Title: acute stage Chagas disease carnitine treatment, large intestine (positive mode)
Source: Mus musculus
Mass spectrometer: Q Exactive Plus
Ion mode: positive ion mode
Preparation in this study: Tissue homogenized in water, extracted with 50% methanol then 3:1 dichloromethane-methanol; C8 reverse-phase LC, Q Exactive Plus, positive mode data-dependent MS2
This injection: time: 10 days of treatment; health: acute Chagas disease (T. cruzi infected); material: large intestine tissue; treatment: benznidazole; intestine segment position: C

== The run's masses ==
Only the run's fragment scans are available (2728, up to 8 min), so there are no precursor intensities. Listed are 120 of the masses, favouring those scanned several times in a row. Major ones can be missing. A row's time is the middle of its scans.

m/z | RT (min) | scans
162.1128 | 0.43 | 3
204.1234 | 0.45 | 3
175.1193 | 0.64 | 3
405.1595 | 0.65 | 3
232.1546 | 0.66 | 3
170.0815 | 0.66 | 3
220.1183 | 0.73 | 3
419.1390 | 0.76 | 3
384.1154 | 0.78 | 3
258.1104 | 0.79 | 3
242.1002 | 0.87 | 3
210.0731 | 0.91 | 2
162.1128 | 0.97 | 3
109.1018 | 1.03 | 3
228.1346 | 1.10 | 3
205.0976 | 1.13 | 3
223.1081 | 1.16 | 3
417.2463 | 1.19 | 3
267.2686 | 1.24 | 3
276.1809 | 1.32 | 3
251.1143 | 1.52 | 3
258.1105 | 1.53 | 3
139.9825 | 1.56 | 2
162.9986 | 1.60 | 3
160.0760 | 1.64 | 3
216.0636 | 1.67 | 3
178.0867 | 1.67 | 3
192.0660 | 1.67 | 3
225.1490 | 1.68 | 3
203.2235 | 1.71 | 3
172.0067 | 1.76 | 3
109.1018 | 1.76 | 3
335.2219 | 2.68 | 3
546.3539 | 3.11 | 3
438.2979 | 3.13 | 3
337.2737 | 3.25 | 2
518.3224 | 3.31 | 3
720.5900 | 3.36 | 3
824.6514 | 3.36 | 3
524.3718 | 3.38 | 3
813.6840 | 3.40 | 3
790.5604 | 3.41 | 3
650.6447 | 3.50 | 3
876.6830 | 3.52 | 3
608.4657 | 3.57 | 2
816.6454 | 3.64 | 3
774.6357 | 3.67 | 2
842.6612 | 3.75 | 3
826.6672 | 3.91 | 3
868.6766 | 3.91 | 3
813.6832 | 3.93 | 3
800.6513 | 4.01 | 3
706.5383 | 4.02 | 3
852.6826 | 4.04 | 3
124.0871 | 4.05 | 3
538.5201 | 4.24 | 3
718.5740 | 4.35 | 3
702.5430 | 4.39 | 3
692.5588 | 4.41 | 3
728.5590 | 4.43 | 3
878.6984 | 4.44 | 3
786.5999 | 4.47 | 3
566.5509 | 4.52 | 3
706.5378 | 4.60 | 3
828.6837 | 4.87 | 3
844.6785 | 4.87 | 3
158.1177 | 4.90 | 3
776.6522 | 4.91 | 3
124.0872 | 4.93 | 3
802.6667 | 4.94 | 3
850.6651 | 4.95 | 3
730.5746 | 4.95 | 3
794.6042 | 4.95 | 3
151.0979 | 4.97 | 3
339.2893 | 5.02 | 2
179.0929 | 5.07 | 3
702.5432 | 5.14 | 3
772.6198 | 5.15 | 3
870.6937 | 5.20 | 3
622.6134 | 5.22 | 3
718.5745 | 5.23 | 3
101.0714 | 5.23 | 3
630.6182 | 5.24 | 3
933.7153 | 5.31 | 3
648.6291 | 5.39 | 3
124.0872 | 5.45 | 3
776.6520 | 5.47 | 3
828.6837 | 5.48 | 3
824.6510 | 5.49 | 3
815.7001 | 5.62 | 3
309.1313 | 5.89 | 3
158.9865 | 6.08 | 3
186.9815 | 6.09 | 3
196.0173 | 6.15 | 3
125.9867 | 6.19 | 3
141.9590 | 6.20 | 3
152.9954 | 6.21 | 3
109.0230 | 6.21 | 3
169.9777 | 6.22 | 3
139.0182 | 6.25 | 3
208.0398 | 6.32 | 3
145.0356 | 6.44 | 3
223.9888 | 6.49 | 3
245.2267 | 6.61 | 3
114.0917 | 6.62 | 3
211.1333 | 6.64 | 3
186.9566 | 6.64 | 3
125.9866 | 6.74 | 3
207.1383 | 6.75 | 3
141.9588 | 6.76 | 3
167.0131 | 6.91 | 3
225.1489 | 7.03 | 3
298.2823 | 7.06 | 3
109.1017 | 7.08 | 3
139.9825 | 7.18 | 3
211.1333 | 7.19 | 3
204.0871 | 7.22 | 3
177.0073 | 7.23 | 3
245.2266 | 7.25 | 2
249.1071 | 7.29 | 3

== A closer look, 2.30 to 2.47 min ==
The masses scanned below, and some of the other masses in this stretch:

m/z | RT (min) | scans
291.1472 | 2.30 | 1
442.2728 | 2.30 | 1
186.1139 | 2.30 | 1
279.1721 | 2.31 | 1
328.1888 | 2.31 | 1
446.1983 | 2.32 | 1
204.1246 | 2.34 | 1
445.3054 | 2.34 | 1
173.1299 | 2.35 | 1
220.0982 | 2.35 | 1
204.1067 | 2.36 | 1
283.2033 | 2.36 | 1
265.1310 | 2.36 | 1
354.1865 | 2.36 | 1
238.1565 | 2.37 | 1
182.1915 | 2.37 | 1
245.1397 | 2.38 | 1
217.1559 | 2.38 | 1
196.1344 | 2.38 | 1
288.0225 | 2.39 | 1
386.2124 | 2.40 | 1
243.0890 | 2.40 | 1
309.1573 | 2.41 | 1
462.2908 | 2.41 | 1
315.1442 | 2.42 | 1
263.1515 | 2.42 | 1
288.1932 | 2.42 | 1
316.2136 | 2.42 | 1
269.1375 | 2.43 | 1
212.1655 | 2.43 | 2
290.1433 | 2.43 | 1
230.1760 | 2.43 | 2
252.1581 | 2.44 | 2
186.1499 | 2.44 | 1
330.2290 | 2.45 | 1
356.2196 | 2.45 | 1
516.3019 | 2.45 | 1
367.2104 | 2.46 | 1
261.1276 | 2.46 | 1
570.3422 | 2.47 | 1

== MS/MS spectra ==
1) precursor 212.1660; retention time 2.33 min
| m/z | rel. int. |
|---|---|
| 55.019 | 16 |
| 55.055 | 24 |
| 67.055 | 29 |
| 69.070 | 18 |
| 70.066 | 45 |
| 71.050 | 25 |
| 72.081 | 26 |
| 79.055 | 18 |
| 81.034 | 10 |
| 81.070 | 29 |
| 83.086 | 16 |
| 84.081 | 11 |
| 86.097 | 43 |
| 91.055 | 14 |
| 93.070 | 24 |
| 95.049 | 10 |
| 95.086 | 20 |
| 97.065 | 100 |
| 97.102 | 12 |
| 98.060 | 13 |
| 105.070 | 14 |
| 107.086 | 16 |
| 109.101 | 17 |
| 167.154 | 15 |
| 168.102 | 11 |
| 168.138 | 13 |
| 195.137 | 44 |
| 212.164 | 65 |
Best ion formula, uncertain: C12H22NO2+. (p = 0.89).
Peak formulas, by exact mass:
- 212.164 = C12H22NO2+ precursor
- 168.138 = C10H18NO+
- 168.102 = C9H14NO2+
- 109.101 = C8H13+
- 107.086 = C8H11+
- 105.070 = C8H9+
- 98.060 = C5H8NO+
- 97.102 = C7H13+
- 97.065 = C6H9O+
- 95.086 = C7H11+
- 95.049 = C6H7O+
- 93.070 = C7H9+
- 91.055 = C7H7+
- 86.097 = C5H12N+
- 84.081 = C5H10N+
- 83.086 = C6H11+
- 81.070 = C6H9+
- 81.034 = C5H5O+
- 79.055 = C6H7+
- 72.081 = C4H10N+
- 71.050 = C4H7O+
- 70.066 = C4H8N+
- 69.070 = C5H9+
- 67.055 = C5H7+
- 55.055 = C4H7+
- 55.019 = C3H3O+

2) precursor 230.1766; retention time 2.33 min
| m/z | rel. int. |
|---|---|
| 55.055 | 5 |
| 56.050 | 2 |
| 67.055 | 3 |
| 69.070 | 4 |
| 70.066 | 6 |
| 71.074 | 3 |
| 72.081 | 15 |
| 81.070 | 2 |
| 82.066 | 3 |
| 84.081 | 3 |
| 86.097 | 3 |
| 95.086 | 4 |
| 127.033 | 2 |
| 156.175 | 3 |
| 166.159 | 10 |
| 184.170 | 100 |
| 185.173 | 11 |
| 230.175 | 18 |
C12H24NO3+; most likely C12H23NO3 as [M+H]+. No structure assigned. (p = 0.82). Likely class: Carboxylic acids and derivatives.
Peak formulas, by exact mass:
- 230.175 = C12H24NO3+ precursor
- 184.170 = C11H22NO+
- 166.159 = C11H20N+
- 72.081 = C4H10N+
- 70.066 = C4H8N+
- 55.055 = C4H7+

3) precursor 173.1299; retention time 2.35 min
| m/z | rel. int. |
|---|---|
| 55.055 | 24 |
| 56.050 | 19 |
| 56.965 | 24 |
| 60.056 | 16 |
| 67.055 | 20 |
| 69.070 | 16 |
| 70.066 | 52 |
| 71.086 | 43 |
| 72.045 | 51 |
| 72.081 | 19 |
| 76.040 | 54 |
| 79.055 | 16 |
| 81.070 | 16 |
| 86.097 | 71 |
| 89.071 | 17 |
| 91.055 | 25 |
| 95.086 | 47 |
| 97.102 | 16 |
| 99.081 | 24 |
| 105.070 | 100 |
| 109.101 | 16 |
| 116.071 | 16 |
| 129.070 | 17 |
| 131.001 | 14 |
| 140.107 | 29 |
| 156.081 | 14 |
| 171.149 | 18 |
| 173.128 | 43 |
Fragments with one fitting formula: 116.071 C5H10NO2+, 109.101 C8H13+, 99.081 C6H11O+, 97.102 C7H13+, 95.086 C7H11+, 89.071 C3H9N2O+, 86.097 C5H12N+, 81.070 C6H9+, 79.055 C6H7+, 76.040 C2H6NO2+, 72.081 C4H10N+, 72.045 C3H6NO+, 71.086 C5H11+, 70.066 C4H8N+, 69.070 C5H9+, 67.055 C5H7+, 56.050 C3H6N+, 55.055 C4H7+. Commonly read as 86.097 (leucine or isoleucine immonium), 70.066 (proline immonium), though other structures fit.

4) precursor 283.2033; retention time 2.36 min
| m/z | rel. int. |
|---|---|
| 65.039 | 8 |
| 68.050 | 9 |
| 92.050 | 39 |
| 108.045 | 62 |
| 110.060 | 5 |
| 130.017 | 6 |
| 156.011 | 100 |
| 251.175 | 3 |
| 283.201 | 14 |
Fragments with one fitting formula: 110.060 C6H8NO+, 108.045 C6H6NO+, 92.050 C6H6N+, 68.050 C4H6N+, 65.039 C5H5+.

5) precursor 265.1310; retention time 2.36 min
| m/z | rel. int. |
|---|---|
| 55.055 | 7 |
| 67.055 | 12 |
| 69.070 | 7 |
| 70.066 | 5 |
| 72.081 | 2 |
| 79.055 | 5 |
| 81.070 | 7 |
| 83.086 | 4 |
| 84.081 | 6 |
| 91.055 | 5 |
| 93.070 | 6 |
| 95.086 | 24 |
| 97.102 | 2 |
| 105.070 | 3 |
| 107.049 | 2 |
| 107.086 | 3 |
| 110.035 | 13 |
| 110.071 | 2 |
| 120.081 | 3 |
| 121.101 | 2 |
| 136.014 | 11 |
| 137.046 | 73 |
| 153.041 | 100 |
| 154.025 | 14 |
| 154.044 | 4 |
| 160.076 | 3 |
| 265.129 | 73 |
Fragments with one fitting formula: 110.035 C4H4N3O+, 95.086 C7H11+, 93.070 C7H9+, 84.081 C5H10N+, 81.070 C6H9+, 79.055 C6H7+, 70.066 C4H8N+, 69.070 C5H9+, 67.055 C5H7+, 55.055 C4H7+. Formula candidates: C12H17N4O3+, score 0.13.

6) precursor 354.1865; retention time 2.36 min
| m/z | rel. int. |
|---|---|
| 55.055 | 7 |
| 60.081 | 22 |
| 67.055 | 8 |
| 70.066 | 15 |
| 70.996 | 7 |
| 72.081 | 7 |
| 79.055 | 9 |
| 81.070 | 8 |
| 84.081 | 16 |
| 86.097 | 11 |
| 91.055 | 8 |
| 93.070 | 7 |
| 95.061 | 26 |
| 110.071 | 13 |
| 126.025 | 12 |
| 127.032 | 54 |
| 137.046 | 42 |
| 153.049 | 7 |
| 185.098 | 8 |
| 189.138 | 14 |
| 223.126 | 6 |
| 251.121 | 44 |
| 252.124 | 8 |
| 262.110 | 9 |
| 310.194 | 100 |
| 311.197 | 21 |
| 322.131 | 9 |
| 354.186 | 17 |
Fragments with one fitting formula: 110.071 C5H8N3+, 95.061 C5H7N2+, 93.070 C7H9+, 91.055 C7H7+, 86.097 C5H12N+, 84.081 C5H10N+, 81.070 C6H9+, 79.055 C6H7+, 72.081 C4H10N+, 70.066 C4H8N+, 67.055 C5H7+, 60.081 C3H10N+, 55.055 C4H7+. Commonly read as 84.081 (lysine or pipecolate immonium), 70.066 (proline immonium), though other structures fit.

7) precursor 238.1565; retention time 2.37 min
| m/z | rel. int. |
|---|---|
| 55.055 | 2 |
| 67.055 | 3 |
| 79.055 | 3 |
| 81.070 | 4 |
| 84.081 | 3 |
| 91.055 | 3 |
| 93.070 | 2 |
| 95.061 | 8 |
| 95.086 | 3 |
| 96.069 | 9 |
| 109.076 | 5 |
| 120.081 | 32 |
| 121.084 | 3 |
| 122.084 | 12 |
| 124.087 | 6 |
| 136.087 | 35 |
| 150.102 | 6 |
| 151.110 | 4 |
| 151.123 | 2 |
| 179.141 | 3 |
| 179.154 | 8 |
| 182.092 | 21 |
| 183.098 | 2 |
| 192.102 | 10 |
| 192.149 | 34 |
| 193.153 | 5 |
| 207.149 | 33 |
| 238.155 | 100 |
C12H20N3O2+; most likely C12H19N3O2 as [M+H]+. No structure assigned. (p = 0.75).
Peak formulas, by exact mass:
- 238.155 = C12H20N3O2+ precursor
- 192.149 = C11H18N3+
- 192.102 = C11H14NO2+
- 182.092 = C8H12N3O2+
- 179.154 = C11H19N2+
- 151.123 = C9H15N2+
- 151.110 = C8H13N3+•
- 150.102 = C8H12N3+
- 136.087 = C7H10N3+
- 124.087 = C6H10N3+
- 122.084 = C7H10N2+•
- 120.081 = C8H10N+
- 109.076 = C6H9N2+
- 95.086 = C7H11+
- 95.061 = C5H7N2+
- 93.070 = C7H9+
- 91.055 = C7H7+
- 84.081 = C5H10N+
- 81.070 = C6H9+
- 79.055 = C6H7+
- 67.055 = C5H7+
- 55.055 = C4H7+

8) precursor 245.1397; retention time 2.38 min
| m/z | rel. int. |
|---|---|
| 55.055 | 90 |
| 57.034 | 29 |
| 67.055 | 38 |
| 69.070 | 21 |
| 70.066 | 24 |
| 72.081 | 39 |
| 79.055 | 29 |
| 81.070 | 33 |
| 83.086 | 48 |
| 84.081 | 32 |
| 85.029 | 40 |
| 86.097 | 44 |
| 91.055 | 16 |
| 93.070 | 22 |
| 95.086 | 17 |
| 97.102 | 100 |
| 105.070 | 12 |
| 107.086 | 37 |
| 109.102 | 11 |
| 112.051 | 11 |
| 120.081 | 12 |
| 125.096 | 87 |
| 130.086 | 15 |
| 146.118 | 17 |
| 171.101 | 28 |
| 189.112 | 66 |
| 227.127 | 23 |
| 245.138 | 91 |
Neutral losses: C6H10O5 to 83.086. Fragments with one fitting formula: 120.081 C8H10N+, 112.051 C4H6N3O+, 109.102 C8H13+, 107.086 C8H11+, 97.102 C7H13+, 95.086 C7H11+, 93.070 C7H9+, 85.029 C4H5O2+, 84.081 C5H10N+, 83.086 C6H11+, 81.070 C6H9+, 79.055 C6H7+, 72.081 C4H10N+, 70.066 C4H8N+, 69.070 C5H9+, 67.055 C5H7+, 57.034 C3H5O+, 55.055 C4H7+. Commonly read as 84.081 (lysine or pipecolate immonium), 70.066 (proline immonium), though other structures fit. Formula candidates: C13H17N4O+, score 0.47.

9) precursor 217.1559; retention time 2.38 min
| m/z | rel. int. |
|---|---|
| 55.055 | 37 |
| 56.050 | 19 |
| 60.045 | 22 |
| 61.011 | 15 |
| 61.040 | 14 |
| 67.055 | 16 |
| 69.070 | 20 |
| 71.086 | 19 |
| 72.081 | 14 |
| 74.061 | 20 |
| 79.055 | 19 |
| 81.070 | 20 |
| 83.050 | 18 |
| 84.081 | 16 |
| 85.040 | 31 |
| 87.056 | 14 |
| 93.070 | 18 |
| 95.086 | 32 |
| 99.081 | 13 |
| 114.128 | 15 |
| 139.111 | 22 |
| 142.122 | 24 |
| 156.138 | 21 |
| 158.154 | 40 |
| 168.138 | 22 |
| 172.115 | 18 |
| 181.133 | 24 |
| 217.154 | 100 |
Best ion formula, uncertain: C10H21N2O3+. The call may need more than this one scan. (p = 0.63).
Peak formulas, by exact mass:
- 217.154 = C10H21N2O3+ precursor
- 181.133 = C10H17N2O+
- 158.154 = C9H20NO+
- 156.138 = C9H18NO+
- 142.122 = C8H16NO+
- 139.111 = C9H15O+
- 114.128 = C7H16N+
- 99.081 = C6H11O+
- 95.086 = C7H11+
- 93.070 = C7H9+
- 87.056 = C3H7N2O+
- 85.040 = C3H5N2O+
- 84.081 = C5H10N+
- 83.050 = C5H7O+
- 81.070 = C6H9+
- 79.055 = C6H7+
- 74.061 = C3H8NO+
- 72.081 = C4H10N+
- 71.086 = C5H11+
- 69.070 = C5H9+
- 67.055 = C5H7+
- 60.045 = C2H6NO+
- 56.050 = C3H6N+
- 55.055 = C4H7+

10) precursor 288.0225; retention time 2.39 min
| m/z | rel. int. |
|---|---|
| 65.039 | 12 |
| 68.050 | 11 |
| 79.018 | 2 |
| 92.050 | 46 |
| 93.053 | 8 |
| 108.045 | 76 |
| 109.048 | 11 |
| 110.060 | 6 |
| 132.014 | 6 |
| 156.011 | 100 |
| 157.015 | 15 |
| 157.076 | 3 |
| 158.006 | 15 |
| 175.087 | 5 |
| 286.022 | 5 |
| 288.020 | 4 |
Fragments with one fitting formula: 68.050 C4H6N+, 65.039 C5H5+.

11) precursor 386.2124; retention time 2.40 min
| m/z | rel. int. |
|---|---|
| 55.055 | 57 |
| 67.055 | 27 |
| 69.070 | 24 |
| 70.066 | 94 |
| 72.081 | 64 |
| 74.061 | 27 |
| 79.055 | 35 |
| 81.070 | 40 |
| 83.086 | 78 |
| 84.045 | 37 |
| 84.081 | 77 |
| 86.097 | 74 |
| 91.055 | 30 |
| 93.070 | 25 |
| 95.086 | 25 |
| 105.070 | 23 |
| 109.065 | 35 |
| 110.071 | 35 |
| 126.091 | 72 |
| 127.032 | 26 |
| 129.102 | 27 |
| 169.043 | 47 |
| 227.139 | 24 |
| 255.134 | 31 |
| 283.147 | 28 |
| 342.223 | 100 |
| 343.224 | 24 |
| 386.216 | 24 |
Neutral losses: CO2 to 342.223. Fragments with one fitting formula: 110.071 C5H8N3+, 109.065 C7H9O+, 105.070 C8H9+, 95.086 C7H11+, 93.070 C7H9+, 91.055 C7H7+, 86.097 C5H12N+, 84.081 C5H10N+, 84.045 C4H6NO+, 83.086 C6H11+, 81.070 C6H9+, 79.055 C6H7+, 74.061 C3H8NO+, 72.081 C4H10N+, 70.066 C4H8N+, 69.070 C5H9+, 67.055 C5H7+, 55.055 C4H7+. Commonly read as 110.071 (histidine immonium), 91.055 (benzyl or tropylium), 86.097 (leucine or isoleucine immonium), though other structures fit.

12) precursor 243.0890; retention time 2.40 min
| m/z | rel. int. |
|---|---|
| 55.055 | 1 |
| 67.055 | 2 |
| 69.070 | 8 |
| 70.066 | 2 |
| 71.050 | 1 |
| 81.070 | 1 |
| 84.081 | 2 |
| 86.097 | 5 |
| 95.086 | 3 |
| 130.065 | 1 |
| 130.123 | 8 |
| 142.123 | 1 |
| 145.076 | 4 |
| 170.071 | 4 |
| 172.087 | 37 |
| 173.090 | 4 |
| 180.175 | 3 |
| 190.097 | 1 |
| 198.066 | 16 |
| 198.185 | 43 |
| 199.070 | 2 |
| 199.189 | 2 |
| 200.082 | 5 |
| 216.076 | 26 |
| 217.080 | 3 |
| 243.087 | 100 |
Composition C12H11N4O2+; not identified further. (p = 1.00). Likely class: Pteridines and derivatives.
Peak formulas, by exact mass:
- 243.087 = C12H11N4O2+ precursor
- 216.076 = C11H10N3O2+
- 200.082 = C11H10N3O+
- 198.066 = C11H8N3O+
- 172.087 = C10H10N3+
- 170.071 = C10H8N3+
- 145.076 = C9H9N2+

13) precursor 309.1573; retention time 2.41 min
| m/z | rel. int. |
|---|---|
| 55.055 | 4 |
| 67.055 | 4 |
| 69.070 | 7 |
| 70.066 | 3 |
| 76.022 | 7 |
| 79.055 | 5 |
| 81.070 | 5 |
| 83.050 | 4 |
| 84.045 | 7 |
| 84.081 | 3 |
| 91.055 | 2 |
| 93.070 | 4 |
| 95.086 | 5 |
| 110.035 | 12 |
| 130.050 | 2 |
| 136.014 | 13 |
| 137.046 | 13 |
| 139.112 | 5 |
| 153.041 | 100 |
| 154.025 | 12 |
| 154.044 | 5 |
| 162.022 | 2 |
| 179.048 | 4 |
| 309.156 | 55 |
Fragments with one fitting formula: 110.035 C4H4N3O+, 95.086 C7H11+, 84.045 C4H6NO+, 81.070 C6H9+, 69.070 C5H9+. Formula candidates: C14H21N4O4+, score 0.36.

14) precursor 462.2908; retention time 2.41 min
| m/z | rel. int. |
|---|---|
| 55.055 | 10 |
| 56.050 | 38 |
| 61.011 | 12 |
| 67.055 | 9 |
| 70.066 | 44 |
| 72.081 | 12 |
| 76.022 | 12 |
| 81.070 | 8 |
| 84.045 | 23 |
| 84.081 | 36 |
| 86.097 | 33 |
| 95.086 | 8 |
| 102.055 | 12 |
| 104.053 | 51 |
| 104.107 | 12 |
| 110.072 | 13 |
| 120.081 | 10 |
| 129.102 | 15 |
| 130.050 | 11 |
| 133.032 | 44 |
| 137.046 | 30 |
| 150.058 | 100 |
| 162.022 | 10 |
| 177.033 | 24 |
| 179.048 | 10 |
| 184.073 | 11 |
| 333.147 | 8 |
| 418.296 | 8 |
Fragments with one fitting formula: 130.050 C5H8NO3+, 120.081 C8H10N+, 110.072 C5H8N3+, 104.107 C5H14NO+, 102.055 C4H8NO2+, 95.086 C7H11+, 86.097 C5H12N+, 84.081 C5H10N+, 84.045 C4H6NO+, 81.070 C6H9+, 72.081 C4H10N+, 70.066 C4H8N+, 67.055 C5H7+, 56.050 C3H6N+, 55.055 C4H7+. Commonly read as 84.081 (lysine or pipecolate immonium), 84.045 (glutamate or glutamine fragment), 70.066 (proline immonium), though other structures fit.

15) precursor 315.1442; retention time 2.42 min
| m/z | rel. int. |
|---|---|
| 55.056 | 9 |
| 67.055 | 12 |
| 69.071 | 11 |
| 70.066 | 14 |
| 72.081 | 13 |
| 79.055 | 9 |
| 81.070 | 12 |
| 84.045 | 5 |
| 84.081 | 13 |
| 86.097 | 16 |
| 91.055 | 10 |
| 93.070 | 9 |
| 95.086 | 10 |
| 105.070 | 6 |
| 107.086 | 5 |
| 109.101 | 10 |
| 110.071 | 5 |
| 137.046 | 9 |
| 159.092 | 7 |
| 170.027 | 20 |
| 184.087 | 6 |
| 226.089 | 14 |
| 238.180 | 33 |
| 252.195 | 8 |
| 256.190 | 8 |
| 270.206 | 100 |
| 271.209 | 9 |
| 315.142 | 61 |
Fragments with one fitting formula: 159.092 C10H11N2+, 110.071 C5H8N3+, 109.101 C8H13+, 107.086 C8H11+, 105.070 C8H9+, 95.086 C7H11+, 93.070 C7H9+, 91.055 C7H7+, 86.097 C5H12N+, 84.081 C5H10N+, 84.045 C4H6NO+, 81.070 C6H9+, 79.055 C6H7+, 72.081 C4H10N+, 70.066 C4H8N+. Commonly read as 86.097 (leucine or isoleucine immonium), though other structures fit.

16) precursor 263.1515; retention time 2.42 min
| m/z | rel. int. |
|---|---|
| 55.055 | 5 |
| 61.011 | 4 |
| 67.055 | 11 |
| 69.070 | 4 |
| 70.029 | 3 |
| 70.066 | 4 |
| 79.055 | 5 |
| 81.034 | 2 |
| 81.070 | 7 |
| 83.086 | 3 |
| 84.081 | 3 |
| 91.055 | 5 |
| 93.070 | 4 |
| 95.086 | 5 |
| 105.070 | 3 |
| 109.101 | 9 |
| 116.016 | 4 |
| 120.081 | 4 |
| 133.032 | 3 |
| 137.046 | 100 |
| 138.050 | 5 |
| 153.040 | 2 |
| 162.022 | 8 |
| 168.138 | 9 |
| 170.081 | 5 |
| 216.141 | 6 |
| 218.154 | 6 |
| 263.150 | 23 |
Fragments with one fitting formula: 109.101 C8H13+, 95.086 C7H11+, 91.055 C7H7+, 81.070 C6H9+, 67.055 C5H7+.

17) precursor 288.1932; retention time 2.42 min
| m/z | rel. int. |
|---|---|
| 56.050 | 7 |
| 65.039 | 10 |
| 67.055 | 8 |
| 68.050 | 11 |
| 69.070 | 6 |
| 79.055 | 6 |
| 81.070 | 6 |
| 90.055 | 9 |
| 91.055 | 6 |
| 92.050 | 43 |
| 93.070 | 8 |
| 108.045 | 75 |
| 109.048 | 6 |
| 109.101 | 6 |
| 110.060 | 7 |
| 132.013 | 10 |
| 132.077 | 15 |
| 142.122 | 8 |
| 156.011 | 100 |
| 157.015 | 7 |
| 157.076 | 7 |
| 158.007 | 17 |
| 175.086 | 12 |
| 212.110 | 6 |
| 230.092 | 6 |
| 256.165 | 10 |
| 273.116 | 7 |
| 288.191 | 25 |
Fragments with one fitting formula: 109.101 C8H13+, 93.070 C7H9+, 92.050 C6H6N+, 91.055 C7H7+, 90.055 C3H8NO2+, 81.070 C6H9+, 79.055 C6H7+, 69.070 C5H9+, 68.050 C4H6N+, 67.055 C5H7+, 65.039 C5H5+, 56.050 C3H6N+.

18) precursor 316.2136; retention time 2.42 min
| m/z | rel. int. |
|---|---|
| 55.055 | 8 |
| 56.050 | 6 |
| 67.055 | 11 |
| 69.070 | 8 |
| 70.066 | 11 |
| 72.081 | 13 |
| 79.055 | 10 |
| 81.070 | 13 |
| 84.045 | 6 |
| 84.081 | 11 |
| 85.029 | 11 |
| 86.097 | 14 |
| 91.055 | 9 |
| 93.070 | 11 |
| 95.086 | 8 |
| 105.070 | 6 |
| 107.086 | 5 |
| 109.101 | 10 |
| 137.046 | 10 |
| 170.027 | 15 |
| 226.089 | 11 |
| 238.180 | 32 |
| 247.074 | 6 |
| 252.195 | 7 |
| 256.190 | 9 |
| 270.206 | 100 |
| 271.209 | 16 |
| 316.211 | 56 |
Formula candidates: C16H30NO5+, score 0.66. If right, neutral C16H29NO5, [M+H]+. If C16H30NO5+: peaks explained: 270.206 C15H28NO3+, 256.190 C14H26NO3+, 252.195 C15H26NO2+, 238.180 C14H24NO2+, 137.046 C4H9O5+, 109.101 C8H13+, 107.086 C8H11+, 105.070 C8H9+, 95.086 C7H11+, 93.070 C7H9+, 91.055 C7H7+, 86.097 C5H12N+, 85.029 C4H5O2+, 84.081 C5H10N+, 84.045 C4H6NO+, 81.070 C6H9+, 79.055 C6H7+, 72.081 C4H10N+, 70.066 C4H8N+, 69.070 C5H9+, 67.055 C5H7+, 56.050 C3H6N+, 55.055 C4H7+.

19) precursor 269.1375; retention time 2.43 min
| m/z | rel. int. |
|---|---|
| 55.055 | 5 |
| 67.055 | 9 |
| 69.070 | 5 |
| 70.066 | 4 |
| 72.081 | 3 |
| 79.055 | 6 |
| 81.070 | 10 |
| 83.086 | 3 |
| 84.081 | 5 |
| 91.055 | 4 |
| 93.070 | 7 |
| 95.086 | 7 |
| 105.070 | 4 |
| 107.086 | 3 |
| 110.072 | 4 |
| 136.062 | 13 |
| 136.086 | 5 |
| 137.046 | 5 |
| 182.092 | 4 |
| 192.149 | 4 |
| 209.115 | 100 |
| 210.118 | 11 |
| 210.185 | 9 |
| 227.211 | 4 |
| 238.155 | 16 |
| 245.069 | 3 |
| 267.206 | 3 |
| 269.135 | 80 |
Fragments with one fitting formula: 95.086 C7H11+, 93.070 C7H9+, 84.081 C5H10N+, 81.070 C6H9+, 79.055 C6H7+, 69.070 C5H9+, 67.055 C5H7+, 55.055 C4H7+.

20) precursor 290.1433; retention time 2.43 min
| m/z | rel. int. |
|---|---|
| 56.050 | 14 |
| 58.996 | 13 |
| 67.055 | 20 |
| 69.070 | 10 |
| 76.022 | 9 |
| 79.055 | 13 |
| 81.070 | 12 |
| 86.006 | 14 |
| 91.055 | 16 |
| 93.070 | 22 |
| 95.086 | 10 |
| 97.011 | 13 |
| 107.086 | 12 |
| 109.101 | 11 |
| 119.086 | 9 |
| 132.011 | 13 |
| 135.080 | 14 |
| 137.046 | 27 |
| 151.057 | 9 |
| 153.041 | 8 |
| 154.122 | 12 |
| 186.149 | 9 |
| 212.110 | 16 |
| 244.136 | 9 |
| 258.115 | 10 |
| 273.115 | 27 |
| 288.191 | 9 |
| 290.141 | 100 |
C13H24NO4S+; most likely C13H23NO4S as [M+H]+. No structure assigned. (p = 0.97). Likely class: Carboxylic acids and derivatives.
Peak formulas, by exact mass:
- 290.141 = C13H24NO4S+ precursor
- 273.115 = C13H21O4S+
- 244.136 = C12H22NO2S+
- 212.110 = C11H18NOS+
- 186.149 = C10H20NO2+
- 154.122 = C9H16NO+
- 151.057 = C9H11S+
- 135.080 = C9H11O+
- 132.011 = C4H6NO2S+
- 119.086 = C9H11+
- 109.101 = C8H13+
- 107.086 = C8H11+
- 97.011 = C5H5S+
- 95.086 = C7H11+
- 93.070 = C7H9+
- 91.055 = C7H7+
- 86.006 = C3H4NS+
- 81.070 = C6H9+
- 79.055 = C6H7+
- 76.022 = C2H6NS+
- 69.070 = C5H9+
- 67.055 = C5H7+
- 58.996 = C2H3S+
- 56.050 = C3H6N+
Ranked candidates for C13H23NO4S [M+H]+:
- 0.19 COC(=O)CCCCCCCC1NC(C(=O)O)CS1 (in silico)
- 0.81 something else

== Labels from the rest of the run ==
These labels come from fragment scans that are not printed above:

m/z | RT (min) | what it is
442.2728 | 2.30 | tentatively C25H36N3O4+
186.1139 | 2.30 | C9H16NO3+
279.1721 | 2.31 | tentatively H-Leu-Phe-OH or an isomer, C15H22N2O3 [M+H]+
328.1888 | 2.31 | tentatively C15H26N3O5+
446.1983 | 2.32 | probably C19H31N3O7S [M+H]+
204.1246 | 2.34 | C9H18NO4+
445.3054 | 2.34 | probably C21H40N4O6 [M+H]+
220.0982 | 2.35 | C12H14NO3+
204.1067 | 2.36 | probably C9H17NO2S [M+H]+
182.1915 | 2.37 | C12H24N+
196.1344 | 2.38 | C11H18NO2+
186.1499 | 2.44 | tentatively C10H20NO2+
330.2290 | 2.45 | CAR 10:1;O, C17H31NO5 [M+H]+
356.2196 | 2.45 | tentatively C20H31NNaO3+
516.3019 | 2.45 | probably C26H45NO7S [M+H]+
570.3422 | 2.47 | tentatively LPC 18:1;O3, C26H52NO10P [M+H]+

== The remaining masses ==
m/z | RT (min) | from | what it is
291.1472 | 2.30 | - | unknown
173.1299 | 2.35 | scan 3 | unknown
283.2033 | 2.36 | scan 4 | unknown
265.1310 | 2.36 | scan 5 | unknown
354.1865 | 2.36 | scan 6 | unknown
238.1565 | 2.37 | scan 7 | probably C12H19N3O2 [M+H]+
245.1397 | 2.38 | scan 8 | unknown
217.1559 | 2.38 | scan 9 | tentatively C10H21N2O3+
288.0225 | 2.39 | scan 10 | unknown
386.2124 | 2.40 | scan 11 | unknown
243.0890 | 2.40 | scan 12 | C12H11N4O2+
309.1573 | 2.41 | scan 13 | unknown
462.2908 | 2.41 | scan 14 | unknown
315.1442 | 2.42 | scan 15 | unknown
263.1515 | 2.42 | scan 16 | unknown
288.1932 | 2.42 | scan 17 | unknown
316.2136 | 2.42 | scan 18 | unknown
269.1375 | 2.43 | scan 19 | unknown
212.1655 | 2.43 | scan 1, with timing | probably [M+H-H2O]+ of the molecule that gives 230.1760 (C12H23NO3)
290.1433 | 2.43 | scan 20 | probably C13H23NO4S [M+H]+
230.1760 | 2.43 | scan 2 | probably C12H23NO3 [M+H]+
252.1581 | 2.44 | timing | probably [M+Na]+ of the molecule that gives 230.1760 (C12H23NO3)
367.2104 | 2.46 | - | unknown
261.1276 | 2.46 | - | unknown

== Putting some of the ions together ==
- At 2.43 min, 3 masses probably come from one molecule, C12H23NO3: 230.1760 [M+H]+, 252.1581 [M+Na]+ and 212.1655 [M+H-H2O]+.